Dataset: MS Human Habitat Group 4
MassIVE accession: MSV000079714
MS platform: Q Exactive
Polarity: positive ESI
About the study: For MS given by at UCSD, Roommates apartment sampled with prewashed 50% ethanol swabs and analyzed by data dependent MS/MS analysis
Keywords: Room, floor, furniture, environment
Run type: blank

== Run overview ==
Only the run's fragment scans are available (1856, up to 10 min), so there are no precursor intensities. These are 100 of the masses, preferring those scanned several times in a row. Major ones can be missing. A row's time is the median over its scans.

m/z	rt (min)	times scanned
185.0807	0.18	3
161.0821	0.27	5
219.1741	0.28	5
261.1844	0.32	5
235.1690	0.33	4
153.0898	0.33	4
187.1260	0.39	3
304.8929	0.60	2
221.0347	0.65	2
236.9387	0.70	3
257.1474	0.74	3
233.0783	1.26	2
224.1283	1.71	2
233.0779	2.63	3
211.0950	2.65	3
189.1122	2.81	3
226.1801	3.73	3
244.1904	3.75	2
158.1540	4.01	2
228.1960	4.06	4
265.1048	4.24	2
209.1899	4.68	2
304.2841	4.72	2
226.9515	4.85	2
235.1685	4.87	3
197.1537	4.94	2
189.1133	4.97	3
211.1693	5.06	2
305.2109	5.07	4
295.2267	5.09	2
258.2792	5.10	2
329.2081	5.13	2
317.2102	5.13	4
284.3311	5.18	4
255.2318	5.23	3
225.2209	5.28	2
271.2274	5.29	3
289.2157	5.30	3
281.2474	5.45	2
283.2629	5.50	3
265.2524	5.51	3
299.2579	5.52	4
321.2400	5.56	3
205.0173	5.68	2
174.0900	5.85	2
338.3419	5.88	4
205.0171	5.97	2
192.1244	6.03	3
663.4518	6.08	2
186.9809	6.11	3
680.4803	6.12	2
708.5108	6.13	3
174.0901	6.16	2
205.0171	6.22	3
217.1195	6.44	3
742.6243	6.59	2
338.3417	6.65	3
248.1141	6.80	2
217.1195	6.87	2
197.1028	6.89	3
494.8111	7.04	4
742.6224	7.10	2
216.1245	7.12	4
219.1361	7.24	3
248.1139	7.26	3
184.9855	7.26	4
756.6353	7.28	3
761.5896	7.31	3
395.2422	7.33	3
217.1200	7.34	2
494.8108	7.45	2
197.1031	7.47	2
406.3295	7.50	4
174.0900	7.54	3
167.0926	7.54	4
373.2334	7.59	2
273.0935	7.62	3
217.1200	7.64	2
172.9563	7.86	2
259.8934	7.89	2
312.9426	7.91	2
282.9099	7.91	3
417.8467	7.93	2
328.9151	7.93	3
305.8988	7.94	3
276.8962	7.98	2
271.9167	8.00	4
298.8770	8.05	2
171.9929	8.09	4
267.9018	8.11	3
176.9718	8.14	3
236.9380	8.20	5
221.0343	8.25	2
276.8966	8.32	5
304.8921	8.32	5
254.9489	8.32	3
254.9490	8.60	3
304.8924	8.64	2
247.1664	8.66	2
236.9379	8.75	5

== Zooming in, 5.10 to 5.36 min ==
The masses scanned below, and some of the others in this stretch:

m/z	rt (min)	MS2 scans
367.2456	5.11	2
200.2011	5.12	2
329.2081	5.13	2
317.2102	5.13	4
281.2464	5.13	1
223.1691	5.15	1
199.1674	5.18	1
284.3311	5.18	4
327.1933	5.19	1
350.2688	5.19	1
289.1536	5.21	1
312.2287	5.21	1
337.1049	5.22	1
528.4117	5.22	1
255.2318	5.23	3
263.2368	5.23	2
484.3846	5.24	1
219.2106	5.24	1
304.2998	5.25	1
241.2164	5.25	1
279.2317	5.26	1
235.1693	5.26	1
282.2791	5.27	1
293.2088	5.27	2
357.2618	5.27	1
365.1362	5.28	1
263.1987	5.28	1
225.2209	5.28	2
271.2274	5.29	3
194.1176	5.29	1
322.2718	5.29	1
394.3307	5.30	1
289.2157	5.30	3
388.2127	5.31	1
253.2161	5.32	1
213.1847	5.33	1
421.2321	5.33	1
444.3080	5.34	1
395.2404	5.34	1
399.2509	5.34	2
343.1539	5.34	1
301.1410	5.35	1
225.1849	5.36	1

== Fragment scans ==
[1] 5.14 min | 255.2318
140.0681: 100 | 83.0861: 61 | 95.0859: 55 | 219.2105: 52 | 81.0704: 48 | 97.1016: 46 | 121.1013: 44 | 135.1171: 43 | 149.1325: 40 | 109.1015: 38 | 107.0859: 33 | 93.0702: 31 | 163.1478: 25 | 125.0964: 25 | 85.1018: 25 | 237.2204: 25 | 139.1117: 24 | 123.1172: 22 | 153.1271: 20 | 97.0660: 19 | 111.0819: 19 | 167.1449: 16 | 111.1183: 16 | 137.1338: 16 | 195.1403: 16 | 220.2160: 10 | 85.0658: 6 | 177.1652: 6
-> The ion is C16H31O2+. Likely class: Fatty Acyls.
Assigned peaks:
- 81.0704 C6H9+
- 83.0861 C6H11+
- 85.0658 C5H9O+
- 85.1018 C6H13+
- 93.0702 C7H9+
- 95.0859 C7H11+
- 97.0660 C6H9O+
- 97.1016 C7H13+
- 107.0859 C8H11+
- 109.1015 C8H13+
- 121.1013 C9H13+
- 123.1172 C9H15+
- 125.0964 C8H13O+
- 135.1171 C10H15+
- 137.1338 C10H17+
- 139.1117 C9H15O+
- 153.1271 C10H17O+
- 177.1652 C13H21+
- 219.2105 C16H27+

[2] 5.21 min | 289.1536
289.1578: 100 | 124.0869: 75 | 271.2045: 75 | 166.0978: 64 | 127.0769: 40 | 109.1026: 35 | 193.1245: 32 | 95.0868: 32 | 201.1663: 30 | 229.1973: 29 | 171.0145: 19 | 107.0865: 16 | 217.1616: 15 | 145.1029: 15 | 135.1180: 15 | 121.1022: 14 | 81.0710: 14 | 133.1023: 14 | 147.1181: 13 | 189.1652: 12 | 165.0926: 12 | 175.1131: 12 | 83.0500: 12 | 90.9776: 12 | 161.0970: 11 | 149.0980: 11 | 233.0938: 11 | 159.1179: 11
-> Tentative composition C12H27NaO4P+. Another ion of the same compound would help confirm this.

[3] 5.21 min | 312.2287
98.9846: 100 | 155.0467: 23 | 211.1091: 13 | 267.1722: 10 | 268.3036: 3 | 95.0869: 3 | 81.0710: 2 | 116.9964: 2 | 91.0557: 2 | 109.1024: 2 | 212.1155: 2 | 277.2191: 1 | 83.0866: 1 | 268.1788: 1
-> C14H35NO4P+; most likely C14H31O4P as [M+NH4]+. No structure assigned. Likely class: Organic phosphoric acids and derivatives.
Assigned peaks:
- 98.9846 H4O4P+
- 155.0467 C4H12O4P+
- 211.1091 C8H20O4P+
- 267.1722 C12H28O4P+
Ranked candidates for C14H31O4P [M+NH4]+:
- 0.11 dibutyl hexyl phosphate, CCCCCCOP(=O)(OCCCC)OCCCC
- 0.04 butyl ethyl octyl phosphate, CCCCCCCCOP(=O)(OCC)OCCCC
- 0.85 none of these

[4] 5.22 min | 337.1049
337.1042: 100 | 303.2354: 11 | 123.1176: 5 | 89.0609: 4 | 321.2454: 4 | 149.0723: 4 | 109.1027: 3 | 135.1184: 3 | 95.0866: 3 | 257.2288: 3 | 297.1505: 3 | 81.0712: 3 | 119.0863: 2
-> Tentative composition C18H18NaO5+. This scan alone may not settle the call.

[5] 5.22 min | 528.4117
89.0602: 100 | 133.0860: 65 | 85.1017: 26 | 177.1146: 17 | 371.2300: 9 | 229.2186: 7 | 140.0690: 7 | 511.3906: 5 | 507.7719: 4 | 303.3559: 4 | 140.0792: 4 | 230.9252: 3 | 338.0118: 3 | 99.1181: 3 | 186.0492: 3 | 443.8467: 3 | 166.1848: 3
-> [M+NH4]+ of C26H54O9; a weak lead is CCCCCCCCCCOCCOCCOCCOCCOCCOCCOCCOCCO or something close to it. Likely class: Organooxygen compounds.
Assigned peaks:
- 85.1017 C6H13+
- 89.0602 C4H9O2+
- 133.0860 C6H13O3+
- 177.1146 C11H15NO+•
- 371.2300 C16H35O9+

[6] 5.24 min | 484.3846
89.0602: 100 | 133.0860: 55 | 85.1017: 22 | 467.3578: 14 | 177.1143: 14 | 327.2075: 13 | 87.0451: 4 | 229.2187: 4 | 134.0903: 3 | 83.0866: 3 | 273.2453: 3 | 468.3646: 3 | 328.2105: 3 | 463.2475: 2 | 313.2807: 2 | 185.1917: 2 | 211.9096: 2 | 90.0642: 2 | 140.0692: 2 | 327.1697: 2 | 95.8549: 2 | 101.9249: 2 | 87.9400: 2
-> C24H54NO8+; most likely C24H50O8 as [M+NH4]+. No structure assigned. This scan alone may not settle the call.
Assigned peaks:
- 85.1017 C6H13+
- 89.0602 C4H9O2+
- 133.0860 C6H13O3+
- 467.3578 C24H51O8+
Ranked candidates for C24H50O8 [M+NH4]+:
- 0.45 CCCCCCCCCCOCCOCCOCCOCCOCCOCCOCCO
- 0.03 CC(C)CCCCCCCOCCOCCOCCOCCOCCOCCOCCO
- 0.52 none of these

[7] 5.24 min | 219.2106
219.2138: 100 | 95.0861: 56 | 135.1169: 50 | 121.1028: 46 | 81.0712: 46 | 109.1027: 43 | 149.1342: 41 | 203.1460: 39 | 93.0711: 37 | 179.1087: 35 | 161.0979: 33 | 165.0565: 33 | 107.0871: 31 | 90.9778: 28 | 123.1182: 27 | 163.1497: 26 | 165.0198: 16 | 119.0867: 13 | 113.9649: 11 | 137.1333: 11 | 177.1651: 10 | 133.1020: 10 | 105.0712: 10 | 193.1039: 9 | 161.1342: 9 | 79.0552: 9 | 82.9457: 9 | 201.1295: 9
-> Tentative composition C16H27+. This spectrum alone may not be enough to confirm it.

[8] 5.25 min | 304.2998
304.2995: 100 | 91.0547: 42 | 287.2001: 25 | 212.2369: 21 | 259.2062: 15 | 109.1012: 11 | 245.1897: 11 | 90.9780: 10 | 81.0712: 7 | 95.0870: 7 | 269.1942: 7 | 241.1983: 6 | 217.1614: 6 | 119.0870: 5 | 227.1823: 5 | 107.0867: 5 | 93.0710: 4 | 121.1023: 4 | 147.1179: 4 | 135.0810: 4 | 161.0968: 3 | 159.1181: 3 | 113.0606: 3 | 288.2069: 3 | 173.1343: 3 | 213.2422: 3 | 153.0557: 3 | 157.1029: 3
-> [M]+ of C21H38N; probably Benzododecinium, CCCCCCCCCCCC[N+](C)(C)Cc1ccccc1 or a near isomer.

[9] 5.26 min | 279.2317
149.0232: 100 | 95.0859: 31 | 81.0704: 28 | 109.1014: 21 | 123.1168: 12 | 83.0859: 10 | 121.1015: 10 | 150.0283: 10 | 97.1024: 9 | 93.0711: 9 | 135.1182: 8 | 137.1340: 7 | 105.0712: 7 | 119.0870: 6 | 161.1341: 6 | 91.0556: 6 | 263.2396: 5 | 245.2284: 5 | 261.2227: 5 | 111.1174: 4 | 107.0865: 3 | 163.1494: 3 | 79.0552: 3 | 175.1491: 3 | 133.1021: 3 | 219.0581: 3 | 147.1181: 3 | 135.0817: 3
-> The ion is C18H31O2+. Likely class: Fatty Acyls.
Assigned peaks:
- 81.0704 C6H9+
- 83.0859 C6H11+
- 93.0711 C7H9+
- 95.0859 C7H11+
- 97.1024 C7H13+
- 105.0712 C8H9+
- 109.1014 C8H13+
- 111.1174 C8H15+
- 121.1015 C9H13+
- 123.1168 C9H15+
- 135.1182 C10H15+
- 261.2227 C18H29O+

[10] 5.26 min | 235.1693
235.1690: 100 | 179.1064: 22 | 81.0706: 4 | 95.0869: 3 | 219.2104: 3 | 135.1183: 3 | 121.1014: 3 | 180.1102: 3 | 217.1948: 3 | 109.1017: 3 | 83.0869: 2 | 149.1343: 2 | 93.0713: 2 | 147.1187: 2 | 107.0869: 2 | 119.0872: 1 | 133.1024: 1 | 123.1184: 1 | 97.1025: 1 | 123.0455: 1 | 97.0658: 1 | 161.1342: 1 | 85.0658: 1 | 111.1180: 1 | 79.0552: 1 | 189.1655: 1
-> C15H23O2+; most likely C15H22O2 as [M+H]+. No structure assigned.
Assigned peaks:
- 81.0706 C6H9+
- 109.1017 C8H13+
- 121.1014 C9H13+
- 133.1024 C10H13+
- 179.1064 C11H15O2+
- 235.1690 C15H23O2+ precursor

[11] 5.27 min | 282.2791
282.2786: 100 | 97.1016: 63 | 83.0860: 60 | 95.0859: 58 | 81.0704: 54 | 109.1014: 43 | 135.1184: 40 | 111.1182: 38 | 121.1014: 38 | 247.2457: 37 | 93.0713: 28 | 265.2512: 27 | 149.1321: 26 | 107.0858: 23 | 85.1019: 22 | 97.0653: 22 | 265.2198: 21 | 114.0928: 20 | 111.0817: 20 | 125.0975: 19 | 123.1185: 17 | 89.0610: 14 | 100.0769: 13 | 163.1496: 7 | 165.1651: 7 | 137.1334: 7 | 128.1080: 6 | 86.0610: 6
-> Tentatively the lipid FA 18:1 amide (C18H35NO, [M+H]+).
Assigned peaks:
- 81.0704 C6H9+
- 83.0860 C6H11+
- 85.1019 C6H13+
- 86.0610 C4H8NO+
- 95.0859 C7H11+
- 97.0653 C6H9O+
- 97.1016 C7H13+
- 100.0769 C5H10NO+
- 107.0858 C8H11+
- 109.1014 C8H13+
- 111.0817 C7H11O+
- 121.1014 C9H13+
- 128.1080 C7H14NO+
- 137.1334 C10H17+
- 149.1321 C11H17+
- 165.1651 C12H21+
- 282.2786 C18H36NO+ precursor

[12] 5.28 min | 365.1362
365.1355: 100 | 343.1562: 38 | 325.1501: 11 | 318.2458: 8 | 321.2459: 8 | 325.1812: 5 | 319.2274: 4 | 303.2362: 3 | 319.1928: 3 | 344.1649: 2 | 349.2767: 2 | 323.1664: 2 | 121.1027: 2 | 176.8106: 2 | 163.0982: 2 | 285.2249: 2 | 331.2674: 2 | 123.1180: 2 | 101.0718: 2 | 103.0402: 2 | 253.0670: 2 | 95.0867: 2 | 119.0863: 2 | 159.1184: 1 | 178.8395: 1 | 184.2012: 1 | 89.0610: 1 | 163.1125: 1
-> The ion is C20H22NaO5+. This scan alone may not settle the call.

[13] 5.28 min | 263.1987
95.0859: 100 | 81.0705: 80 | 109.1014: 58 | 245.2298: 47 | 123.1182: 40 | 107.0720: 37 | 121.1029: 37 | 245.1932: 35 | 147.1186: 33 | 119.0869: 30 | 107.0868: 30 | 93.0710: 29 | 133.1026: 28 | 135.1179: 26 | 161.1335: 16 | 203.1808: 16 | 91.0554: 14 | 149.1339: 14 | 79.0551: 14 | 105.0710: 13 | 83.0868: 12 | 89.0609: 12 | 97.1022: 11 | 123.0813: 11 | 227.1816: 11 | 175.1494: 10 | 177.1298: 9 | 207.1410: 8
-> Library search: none. No confident formula. By mass alone: 109.1014 C8H13+, 95.0859 C7H11+, 81.0705 C6H9+.

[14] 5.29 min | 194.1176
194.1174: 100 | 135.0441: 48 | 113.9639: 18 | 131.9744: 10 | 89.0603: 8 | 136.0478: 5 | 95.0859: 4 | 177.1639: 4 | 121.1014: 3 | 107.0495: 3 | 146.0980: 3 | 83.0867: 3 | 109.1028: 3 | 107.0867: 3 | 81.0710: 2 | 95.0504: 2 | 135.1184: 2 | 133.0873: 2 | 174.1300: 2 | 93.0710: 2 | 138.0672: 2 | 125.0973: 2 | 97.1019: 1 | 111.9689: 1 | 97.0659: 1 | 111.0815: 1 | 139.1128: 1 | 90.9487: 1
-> The ion is C11H16NO2+. This scan alone may not settle the call.
Assigned peaks:
- 81.0710 C6H9+
- 83.0867 C6H11+
- 93.0710 C7H9+
- 95.0504 C6H7O+
- 95.0859 C7H11+
- 107.0495 C7H7O+
- 107.0867 C8H11+
- 121.1014 C9H13+
- 135.0441 C8H7O2+
- 194.1174 C11H16NO2+ precursor

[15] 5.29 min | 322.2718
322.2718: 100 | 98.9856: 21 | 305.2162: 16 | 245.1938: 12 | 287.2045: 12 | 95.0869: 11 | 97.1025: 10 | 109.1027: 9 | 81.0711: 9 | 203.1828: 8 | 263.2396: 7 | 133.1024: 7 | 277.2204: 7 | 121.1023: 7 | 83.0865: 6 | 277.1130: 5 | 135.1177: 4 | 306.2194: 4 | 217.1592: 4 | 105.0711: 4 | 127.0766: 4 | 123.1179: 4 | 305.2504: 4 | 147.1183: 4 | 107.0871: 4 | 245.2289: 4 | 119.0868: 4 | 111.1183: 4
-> Tentative composition C18H37NNaO2+. Another ion of the same compound would help confirm this.

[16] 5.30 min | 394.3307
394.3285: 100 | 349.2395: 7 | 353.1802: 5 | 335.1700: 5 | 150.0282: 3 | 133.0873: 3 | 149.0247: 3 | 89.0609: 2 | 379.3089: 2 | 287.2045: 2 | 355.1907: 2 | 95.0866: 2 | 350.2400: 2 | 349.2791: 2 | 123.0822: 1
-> Tentative composition C22H45NNaO3+. Another ion of the same compound would help confirm this.

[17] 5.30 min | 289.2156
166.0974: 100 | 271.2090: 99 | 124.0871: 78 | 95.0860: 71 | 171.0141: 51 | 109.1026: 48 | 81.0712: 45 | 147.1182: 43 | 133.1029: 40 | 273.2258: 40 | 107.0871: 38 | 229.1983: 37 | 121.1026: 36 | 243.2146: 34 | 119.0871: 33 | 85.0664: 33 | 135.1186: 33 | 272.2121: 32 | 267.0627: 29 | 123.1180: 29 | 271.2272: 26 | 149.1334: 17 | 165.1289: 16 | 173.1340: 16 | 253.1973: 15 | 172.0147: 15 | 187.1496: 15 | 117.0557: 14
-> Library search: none. No confident formula. By mass alone: 149.1334 C11H17+, 124.0871 C6H10N3+, 95.0860 C7H11+.

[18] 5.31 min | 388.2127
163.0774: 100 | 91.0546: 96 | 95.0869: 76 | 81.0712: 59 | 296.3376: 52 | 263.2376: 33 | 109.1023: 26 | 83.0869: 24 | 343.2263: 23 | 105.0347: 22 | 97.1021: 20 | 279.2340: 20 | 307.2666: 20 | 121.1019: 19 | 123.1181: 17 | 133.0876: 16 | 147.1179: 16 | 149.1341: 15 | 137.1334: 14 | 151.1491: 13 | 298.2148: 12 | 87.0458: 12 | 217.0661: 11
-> The ion is C22H30NO5+. This scan alone may not settle the call.

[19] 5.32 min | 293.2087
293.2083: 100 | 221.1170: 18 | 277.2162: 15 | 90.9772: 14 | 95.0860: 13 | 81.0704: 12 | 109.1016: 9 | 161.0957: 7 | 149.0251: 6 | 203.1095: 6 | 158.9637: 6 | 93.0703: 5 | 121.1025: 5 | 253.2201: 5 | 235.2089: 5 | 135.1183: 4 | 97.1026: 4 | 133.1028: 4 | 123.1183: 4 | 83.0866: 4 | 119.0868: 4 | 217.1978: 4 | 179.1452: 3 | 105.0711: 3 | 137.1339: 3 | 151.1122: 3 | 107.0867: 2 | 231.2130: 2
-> Tentative composition C16H30NaO3+. Another ion of the same compound would help confirm this.

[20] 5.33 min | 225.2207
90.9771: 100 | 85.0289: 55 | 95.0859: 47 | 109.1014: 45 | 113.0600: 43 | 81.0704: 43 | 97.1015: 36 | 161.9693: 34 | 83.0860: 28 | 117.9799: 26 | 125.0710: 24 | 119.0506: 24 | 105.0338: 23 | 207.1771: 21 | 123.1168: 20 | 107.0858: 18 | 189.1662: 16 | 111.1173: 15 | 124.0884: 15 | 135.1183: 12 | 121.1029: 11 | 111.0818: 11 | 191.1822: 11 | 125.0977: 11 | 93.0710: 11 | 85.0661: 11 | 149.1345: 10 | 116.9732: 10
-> C15H29O+; most likely C15H28O as [M+H]+. No structure assigned.

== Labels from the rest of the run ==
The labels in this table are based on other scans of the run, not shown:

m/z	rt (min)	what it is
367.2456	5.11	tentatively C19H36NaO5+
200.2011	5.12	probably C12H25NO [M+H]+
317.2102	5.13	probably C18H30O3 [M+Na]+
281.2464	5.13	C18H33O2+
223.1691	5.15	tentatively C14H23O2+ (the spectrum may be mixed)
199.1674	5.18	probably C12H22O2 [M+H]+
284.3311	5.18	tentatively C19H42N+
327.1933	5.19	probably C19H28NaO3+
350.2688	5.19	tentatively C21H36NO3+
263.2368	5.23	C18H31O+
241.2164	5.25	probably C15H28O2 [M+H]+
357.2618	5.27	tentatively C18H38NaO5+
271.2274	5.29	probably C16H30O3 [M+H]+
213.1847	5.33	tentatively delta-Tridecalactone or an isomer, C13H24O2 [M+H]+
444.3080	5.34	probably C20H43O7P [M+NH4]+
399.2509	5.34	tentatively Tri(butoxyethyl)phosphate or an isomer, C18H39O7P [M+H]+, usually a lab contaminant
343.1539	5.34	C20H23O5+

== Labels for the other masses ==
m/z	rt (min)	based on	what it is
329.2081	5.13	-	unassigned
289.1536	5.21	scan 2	tentatively C12H27NaO4P+
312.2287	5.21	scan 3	probably C14H31O4P [M+NH4]+
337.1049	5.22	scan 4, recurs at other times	tentatively C18H18NaO5+ (perhaps background, or a peak's tail)
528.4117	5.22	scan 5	tentatively CCCCCCCCCCOCCOCCOCCOCCOCCOCCOCCOCCO or an isomer, C26H54O9 [M+NH4]+, usually a lab contaminant
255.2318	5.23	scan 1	C16H31O2+
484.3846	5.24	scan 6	probably C24H50O8 [M+NH4]+
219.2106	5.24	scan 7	tentatively C16H27+
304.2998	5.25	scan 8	likely Benzododecinium or an isomer, C21H38N [M]+, usually a lab contaminant
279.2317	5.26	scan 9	C18H31O2+
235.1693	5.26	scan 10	probably C15H22O2 [M+H]+
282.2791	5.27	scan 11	tentatively FA 18:1 amide, C18H35NO [M+H]+, usually a lab contaminant
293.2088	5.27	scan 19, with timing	probably [M+Na]+ of the molecule that gives 271.2274 (C16H30O3)
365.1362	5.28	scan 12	probably C20H22NaO5+
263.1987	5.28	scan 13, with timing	probably [M+Na]+ of the molecule that gives 241.2164 (C15H28O2)
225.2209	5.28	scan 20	probably C15H28O [M+H]+
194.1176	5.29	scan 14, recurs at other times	probably C11H16NO2+ (perhaps background, or a peak's tail)
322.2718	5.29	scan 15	tentatively C18H37NNaO2+
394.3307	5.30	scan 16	tentatively C22H45NNaO3+
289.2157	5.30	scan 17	unassigned
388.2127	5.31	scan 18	probably C22H30NO5+
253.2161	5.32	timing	probably [M+H-H2O]+ of the molecule that gives 271.2274 (C16H30O3)
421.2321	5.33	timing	probably [M+Na]+ of the molecule that gives 399.2509 (tentatively Tri(butoxyethyl)phosphate or an isomer), usually a lab contaminant
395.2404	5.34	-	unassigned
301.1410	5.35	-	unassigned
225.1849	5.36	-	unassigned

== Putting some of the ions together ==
- At 5.25 min, 2 masses probably come from one molecule, C15H28O2: 241.2164 [M+H]+ and 263.1987 [M+Na]+.
- At 5.29 min, 3 masses probably come from one molecule, C16H30O3: 271.2274 [M+H]+, 293.2088 [M+Na]+ and 253.2161 [M+H-H2O]+.
- At 5.34 min, 2 masses probably come from one molecule, tentatively Tri(butoxyethyl)phosphate or an isomer (C18H39O7P), usually a lab contaminant: 399.2509 [M+H]+ and 421.2321 [M+Na]+.